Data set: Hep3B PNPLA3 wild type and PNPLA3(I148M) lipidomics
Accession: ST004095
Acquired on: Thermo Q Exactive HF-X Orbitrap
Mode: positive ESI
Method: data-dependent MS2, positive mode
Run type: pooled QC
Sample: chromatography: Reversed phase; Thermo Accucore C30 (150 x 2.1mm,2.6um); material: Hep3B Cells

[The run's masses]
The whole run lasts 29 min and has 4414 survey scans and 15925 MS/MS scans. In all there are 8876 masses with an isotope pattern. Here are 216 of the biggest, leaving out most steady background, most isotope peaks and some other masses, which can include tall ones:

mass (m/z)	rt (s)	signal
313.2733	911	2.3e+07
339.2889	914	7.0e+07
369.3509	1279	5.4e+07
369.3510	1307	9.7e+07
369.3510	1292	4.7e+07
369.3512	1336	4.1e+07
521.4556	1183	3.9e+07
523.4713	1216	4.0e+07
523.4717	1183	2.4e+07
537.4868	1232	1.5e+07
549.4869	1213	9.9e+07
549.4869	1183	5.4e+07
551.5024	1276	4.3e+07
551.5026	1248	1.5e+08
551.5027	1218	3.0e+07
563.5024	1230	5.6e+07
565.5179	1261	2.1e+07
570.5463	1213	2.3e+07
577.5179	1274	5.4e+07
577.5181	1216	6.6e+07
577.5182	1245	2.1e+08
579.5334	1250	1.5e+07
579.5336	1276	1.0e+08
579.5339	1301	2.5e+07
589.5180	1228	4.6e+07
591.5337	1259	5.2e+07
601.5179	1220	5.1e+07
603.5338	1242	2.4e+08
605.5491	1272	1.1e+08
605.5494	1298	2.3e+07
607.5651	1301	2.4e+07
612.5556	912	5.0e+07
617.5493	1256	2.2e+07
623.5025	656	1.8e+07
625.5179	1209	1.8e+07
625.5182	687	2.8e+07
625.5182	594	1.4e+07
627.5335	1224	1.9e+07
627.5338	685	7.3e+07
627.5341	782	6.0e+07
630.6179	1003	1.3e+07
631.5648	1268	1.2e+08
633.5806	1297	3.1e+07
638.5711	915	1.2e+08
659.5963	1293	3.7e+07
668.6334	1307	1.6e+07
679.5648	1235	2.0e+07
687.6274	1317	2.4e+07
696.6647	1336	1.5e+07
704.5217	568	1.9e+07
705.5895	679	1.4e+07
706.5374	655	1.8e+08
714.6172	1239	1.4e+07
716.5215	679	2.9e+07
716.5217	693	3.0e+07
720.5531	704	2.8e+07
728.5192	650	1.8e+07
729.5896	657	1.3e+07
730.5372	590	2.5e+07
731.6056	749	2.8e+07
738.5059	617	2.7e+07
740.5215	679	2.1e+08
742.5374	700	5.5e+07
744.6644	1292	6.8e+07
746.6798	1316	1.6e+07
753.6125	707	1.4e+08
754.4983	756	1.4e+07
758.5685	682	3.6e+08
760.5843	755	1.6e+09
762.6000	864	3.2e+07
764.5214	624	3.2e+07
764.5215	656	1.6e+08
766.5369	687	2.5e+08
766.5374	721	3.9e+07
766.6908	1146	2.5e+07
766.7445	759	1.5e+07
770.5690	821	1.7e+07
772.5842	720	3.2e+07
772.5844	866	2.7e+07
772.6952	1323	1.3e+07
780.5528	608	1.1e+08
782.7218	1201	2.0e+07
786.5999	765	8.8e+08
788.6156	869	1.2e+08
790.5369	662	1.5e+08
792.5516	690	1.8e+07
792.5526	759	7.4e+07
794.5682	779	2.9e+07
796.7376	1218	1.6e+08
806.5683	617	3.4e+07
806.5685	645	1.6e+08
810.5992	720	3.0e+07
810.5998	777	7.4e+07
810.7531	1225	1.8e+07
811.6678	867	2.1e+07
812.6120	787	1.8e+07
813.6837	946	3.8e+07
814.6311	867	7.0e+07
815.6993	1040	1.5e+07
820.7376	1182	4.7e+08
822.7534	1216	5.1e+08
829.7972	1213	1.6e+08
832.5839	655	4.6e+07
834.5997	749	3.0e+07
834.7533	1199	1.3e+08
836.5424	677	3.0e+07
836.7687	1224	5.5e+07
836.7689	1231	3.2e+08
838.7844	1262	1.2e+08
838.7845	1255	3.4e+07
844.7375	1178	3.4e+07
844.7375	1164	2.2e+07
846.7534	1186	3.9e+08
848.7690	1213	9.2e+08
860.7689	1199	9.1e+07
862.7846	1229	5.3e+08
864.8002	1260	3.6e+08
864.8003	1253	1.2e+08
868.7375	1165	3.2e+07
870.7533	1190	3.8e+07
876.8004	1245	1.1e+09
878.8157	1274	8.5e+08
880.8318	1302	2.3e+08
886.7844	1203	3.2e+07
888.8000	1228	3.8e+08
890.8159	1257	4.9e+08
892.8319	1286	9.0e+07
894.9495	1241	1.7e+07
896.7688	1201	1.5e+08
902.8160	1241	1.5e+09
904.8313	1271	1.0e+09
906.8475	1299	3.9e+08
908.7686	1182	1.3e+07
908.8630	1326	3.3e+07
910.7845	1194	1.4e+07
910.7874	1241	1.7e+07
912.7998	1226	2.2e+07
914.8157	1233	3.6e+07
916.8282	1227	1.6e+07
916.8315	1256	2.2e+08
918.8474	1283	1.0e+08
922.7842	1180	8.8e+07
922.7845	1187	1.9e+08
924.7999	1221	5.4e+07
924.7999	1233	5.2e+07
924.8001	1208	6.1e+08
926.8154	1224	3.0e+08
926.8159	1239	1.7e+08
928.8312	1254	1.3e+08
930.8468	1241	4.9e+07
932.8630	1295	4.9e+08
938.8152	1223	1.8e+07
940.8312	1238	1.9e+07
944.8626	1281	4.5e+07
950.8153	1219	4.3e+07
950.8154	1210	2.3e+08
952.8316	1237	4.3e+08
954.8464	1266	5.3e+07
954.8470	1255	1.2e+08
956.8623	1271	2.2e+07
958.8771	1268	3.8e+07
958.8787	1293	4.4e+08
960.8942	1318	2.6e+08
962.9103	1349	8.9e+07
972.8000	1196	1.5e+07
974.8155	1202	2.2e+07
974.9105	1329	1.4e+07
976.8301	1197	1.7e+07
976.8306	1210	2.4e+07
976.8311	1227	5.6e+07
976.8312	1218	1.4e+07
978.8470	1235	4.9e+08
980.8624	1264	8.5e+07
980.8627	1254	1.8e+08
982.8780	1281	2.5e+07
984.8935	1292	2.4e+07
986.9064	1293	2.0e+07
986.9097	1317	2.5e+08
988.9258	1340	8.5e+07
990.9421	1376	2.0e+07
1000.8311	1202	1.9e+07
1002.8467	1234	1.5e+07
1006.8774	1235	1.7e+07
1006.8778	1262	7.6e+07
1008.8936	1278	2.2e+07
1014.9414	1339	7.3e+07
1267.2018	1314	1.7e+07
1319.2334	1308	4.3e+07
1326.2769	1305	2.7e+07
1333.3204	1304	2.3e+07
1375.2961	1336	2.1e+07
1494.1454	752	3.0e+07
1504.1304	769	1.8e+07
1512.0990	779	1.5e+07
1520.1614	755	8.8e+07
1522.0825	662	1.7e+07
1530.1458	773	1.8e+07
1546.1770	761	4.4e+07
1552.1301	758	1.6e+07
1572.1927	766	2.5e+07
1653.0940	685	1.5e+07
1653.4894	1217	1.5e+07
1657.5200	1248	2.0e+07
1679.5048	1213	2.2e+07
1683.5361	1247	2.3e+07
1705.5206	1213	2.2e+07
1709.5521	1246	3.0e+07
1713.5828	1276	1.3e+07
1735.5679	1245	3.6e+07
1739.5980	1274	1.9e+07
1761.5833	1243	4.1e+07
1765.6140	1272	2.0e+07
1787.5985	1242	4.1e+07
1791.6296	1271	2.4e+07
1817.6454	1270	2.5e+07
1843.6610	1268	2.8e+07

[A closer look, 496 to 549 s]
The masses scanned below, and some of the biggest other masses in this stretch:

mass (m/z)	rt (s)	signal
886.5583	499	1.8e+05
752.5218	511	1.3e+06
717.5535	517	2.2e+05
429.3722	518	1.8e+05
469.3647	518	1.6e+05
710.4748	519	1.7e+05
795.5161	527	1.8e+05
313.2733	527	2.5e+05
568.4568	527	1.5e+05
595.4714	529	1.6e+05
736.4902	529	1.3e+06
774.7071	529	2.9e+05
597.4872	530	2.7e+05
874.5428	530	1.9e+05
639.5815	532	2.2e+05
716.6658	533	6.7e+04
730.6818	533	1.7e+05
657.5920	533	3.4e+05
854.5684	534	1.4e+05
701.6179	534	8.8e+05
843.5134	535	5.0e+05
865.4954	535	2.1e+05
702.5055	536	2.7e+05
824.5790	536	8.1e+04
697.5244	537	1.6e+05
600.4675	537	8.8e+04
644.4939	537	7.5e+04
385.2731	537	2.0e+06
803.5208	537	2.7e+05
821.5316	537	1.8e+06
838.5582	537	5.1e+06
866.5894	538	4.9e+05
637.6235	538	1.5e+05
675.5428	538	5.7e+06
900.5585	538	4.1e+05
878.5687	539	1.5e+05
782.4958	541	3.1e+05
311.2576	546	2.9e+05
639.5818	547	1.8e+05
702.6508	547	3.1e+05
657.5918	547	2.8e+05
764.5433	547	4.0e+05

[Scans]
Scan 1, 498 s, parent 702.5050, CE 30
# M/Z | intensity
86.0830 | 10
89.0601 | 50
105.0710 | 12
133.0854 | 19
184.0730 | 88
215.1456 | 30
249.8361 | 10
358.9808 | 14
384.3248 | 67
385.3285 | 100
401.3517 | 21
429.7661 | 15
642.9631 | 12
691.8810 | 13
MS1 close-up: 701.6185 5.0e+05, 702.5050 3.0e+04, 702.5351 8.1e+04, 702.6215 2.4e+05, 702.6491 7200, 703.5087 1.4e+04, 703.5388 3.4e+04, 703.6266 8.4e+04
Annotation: Best ion formula, uncertain: C38H73NO8P+. A better scan would help confirm this. (p = 0.73) The spectrum may be mixed.
Peaks:
  m/z 105.0710 C8H9+
  m/z 184.0730 C5H15NO4P+

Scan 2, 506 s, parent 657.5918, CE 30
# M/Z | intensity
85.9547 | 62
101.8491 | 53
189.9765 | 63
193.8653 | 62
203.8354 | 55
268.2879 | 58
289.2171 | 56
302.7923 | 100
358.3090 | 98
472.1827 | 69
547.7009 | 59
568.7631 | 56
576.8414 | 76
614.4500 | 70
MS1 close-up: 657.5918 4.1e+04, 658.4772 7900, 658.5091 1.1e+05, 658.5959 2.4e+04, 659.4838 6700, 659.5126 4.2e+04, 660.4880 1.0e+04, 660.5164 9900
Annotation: Reads as inorganic or metal-containing ion. (p = 0.65)

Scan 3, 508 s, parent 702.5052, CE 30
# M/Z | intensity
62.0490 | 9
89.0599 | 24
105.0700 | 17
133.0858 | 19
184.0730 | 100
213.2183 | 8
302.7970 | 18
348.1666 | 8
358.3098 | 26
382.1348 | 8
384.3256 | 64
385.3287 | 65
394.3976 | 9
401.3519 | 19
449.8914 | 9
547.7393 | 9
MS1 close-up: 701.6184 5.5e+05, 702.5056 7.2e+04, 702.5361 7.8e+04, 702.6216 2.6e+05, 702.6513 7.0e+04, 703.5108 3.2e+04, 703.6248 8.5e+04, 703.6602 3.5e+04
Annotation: Likely the lipid PC 30:2 (C38H72NO8P, [M+H]+). (p = 0.74) The spectrum may be mixed.
Peaks:
  m/z 105.0700 C8H9+
  m/z 184.0730 C5H15NO4P+

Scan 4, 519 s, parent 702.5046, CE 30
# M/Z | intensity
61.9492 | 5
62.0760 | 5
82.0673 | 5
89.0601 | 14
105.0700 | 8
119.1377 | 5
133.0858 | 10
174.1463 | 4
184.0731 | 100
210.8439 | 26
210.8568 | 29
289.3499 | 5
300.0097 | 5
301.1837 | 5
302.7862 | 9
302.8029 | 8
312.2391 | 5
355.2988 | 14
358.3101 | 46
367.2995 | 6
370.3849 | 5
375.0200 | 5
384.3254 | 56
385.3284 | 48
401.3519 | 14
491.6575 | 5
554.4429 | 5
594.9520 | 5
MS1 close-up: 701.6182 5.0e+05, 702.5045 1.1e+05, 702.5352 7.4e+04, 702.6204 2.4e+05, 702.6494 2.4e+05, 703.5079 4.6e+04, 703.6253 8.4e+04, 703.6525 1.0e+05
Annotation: Best ion formula, uncertain: C38H73NO8P+. A better scan would help confirm this. The spectrum may be mixed.

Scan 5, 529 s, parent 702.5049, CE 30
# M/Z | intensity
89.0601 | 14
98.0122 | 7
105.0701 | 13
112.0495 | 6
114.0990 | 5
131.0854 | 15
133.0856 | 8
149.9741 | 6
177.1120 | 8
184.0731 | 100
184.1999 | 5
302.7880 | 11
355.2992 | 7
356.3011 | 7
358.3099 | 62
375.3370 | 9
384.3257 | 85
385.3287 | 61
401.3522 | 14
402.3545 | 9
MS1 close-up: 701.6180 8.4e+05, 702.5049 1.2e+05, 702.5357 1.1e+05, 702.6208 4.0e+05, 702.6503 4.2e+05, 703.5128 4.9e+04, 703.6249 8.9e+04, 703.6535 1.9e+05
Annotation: Best ion formula, uncertain: C38H73NO8P+. A better scan would help confirm this. The spectrum may be mixed.

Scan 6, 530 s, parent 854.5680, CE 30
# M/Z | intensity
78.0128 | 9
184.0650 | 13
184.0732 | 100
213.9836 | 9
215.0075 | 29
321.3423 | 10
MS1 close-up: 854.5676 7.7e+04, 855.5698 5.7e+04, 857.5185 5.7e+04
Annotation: PC 42:10, C50H80NO8P, [M+H]+; phosphatidylcholine by its class-specific fragments.
Peaks:
  m/z 184.0732 C5H15NO4P+

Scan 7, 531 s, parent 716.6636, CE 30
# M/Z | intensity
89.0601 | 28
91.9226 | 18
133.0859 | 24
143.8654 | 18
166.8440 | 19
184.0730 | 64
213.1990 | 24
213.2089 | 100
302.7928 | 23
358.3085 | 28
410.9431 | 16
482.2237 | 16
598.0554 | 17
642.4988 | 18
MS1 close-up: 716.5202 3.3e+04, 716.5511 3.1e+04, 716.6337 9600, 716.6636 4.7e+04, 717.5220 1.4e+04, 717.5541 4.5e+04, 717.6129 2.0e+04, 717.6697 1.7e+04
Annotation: No confident match or formula. The spectrum may be mixed.

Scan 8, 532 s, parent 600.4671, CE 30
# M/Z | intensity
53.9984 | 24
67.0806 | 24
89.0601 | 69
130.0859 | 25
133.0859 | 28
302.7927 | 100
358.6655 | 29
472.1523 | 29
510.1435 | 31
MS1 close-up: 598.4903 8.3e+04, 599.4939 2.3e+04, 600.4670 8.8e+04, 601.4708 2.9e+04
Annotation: Best ion formula, uncertain: C30H66NO10+. Much of the strong signal is not assigned to this ion.

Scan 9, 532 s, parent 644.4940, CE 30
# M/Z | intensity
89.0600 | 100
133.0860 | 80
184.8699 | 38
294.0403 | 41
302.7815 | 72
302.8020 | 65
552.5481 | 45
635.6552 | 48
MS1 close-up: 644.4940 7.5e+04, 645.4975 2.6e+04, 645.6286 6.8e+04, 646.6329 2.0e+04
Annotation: Best ion formula, uncertain: C32H70NO11+. Much of the strong signal is not assigned to this ion.

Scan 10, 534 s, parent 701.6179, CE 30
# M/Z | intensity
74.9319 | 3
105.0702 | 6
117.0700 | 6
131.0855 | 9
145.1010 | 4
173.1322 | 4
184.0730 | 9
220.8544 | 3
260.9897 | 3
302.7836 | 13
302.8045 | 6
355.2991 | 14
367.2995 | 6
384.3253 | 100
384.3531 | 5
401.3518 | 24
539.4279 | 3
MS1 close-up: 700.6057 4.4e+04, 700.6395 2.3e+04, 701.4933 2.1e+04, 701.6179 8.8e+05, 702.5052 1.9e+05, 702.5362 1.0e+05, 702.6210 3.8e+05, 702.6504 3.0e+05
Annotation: Best ion formula, uncertain: C44H81N2O4+. (p = 0.67).
Peaks:
  m/z 105.0702 C8H9+
  m/z 117.0700 C9H9+
  m/z 131.0855 C10H11+
  m/z 173.1322 C13H17+
  m/z 367.2995 C26H39O+
Possible structures for C44H80N2O4 [M+H]+ (probability):
  CCCCCCC(O)CCCCCCCCCCC(=O)NCc1cccc(CNC(=O)CCCCCCCCCCC(O)CCCCCC)c1, p=0.32
  none of these, p=0.68

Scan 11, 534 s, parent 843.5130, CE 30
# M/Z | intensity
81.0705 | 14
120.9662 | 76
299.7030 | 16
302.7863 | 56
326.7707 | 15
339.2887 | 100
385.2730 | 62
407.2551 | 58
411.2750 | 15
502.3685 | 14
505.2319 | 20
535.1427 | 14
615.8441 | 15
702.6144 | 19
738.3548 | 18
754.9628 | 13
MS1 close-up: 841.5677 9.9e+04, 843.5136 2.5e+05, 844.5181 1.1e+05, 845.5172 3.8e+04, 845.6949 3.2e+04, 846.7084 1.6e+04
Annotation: Best ion formula, uncertain: C46H77NaO10P+. This ion alone may not settle the call.

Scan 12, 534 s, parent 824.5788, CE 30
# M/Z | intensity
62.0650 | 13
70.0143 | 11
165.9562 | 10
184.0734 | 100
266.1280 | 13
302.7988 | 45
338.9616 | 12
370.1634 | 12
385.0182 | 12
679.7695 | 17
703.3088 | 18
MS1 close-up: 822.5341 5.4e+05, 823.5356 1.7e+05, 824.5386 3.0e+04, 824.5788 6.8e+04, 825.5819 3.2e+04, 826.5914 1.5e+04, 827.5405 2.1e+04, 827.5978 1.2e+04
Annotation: Likely the lipid PC 38:5;O (C46H82NO9P, [M+H]+).

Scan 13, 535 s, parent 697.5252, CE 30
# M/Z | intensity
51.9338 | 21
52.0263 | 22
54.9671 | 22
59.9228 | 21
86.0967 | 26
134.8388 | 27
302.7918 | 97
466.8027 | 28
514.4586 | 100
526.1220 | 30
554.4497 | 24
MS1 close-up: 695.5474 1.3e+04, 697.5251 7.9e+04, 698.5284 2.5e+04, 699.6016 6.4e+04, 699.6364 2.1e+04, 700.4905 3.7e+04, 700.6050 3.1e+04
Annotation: The ion is C37H75N2NaO6P+. This ion alone may not settle the call. Much of the strong signal is not assigned to this ion.

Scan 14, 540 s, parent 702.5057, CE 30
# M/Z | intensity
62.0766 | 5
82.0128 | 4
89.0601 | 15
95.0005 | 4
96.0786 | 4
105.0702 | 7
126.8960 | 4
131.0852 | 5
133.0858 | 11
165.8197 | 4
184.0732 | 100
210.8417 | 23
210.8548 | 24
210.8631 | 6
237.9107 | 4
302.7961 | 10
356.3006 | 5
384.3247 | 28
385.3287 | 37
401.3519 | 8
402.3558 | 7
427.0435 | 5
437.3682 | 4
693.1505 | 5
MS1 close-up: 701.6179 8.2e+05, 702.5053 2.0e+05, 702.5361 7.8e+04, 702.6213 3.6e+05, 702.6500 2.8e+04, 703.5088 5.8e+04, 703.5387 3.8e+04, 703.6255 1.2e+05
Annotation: Lipid PC 30:2 (C38H72NO8P, [M+H]+); chains and positions are not fixed. (p = 0.90).
Peaks:
  m/z 105.0702 C8H9+
  m/z 131.0852 C10H11+
  m/z 184.0732 C5H15NO4P+

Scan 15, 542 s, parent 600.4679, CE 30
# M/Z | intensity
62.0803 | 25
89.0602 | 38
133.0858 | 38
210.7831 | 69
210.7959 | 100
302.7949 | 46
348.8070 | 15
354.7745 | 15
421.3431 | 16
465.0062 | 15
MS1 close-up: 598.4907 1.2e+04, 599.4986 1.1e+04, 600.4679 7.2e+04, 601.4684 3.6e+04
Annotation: Best ion formula, uncertain: C30H66NO10+. Much of the strong signal is not assigned to this ion.

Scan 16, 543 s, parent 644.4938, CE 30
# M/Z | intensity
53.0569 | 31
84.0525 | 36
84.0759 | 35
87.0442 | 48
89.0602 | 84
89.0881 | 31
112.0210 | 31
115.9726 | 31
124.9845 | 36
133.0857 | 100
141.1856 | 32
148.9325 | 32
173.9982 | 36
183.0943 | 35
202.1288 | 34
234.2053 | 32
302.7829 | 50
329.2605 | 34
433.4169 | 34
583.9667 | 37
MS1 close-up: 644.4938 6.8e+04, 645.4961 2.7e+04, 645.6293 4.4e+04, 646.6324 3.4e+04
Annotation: C32H70NO11+; most likely C32H66O11 as [M+NH4]+. No structure assigned. Much of the strong signal is not assigned to this ion.

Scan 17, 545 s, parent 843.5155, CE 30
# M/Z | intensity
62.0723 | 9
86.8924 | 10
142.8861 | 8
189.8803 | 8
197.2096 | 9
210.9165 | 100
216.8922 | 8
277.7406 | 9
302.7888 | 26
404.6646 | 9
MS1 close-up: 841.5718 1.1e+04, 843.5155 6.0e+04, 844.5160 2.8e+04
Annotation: Best ion formula, uncertain: C46H77NaO10P+. This ion alone may not settle the call. Much of the strong signal is not assigned to this ion.

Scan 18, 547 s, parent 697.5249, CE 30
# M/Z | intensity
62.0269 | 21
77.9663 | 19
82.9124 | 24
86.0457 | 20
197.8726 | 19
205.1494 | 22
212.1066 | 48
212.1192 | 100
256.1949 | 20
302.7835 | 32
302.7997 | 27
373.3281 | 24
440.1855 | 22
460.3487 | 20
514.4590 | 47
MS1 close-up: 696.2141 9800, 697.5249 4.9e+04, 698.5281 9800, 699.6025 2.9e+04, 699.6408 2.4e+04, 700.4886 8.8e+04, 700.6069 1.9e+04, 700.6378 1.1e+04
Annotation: The ion is C37H75N2NaO6P+. This ion alone may not settle the call.

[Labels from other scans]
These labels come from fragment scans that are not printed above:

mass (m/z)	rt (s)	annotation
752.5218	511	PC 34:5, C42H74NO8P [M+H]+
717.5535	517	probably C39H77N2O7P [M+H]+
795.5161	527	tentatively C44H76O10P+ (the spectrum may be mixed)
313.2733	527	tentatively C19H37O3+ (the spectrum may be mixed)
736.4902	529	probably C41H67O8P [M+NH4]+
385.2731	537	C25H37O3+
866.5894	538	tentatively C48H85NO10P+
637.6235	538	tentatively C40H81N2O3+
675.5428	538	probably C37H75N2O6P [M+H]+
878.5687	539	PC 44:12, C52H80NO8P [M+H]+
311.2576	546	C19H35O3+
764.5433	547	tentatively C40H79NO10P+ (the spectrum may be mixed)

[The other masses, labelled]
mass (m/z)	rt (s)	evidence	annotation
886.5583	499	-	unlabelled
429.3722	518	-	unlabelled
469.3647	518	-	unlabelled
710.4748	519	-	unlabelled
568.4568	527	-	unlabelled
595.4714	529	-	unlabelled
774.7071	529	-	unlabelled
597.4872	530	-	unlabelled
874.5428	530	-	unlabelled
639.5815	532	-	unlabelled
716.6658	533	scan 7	unlabelled
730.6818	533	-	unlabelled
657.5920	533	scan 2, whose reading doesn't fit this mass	unlabelled
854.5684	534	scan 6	PC 42:10, C50H80NO8P [M+H]+
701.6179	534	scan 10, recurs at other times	tentatively C44H81N2O4+ (perhaps background, or a peak's tail)
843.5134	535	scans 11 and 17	tentatively C46H77NaO10P+, which with 821.5316, 838.5582 and 865.4954 fits [M+Na]+ of C46H77O10P
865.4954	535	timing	probably [M+2Na-H]+ of the molecule that gives 843.5134 (tentatively C46H77O10P)
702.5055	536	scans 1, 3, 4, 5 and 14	likely PC 30:2, C38H72NO8P [M+H]+ (the spectrum may be mixed)
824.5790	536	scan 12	likely PC 38:5;O, C46H82NO9P [M+H]+
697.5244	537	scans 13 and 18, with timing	probably [M+Na]+ of the molecule that gives 675.5428 (C37H75N2O6P)
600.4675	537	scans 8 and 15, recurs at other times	tentatively C30H66NO10+ (the spectrum may be mixed) (perhaps background, or a peak's tail)
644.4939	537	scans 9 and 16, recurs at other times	probably C32H66O11 [M+NH4]+ (the spectrum may be mixed) (perhaps background, or a peak's tail)
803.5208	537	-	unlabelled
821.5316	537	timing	probably [M+H]+ of the molecule that gives 843.5134 (tentatively C46H77O10P)
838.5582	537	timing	probably [M+NH4]+ of the molecule that gives 843.5134 (tentatively C46H77O10P)
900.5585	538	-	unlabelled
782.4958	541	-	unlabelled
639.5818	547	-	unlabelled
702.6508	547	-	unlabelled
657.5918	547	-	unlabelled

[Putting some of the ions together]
- At 535 s, 4 masses probably come from one molecule, C46H77O10P: 843.5134 [M+Na]+, 821.5316 [M+H]+, 838.5582 [M+NH4]+ and 865.4954 [M+2Na-H]+.
- At 538 s, 2 masses probably come from one molecule, C37H75N2O6P: 675.5428 [M+H]+ and 697.5244 [M+Na]+.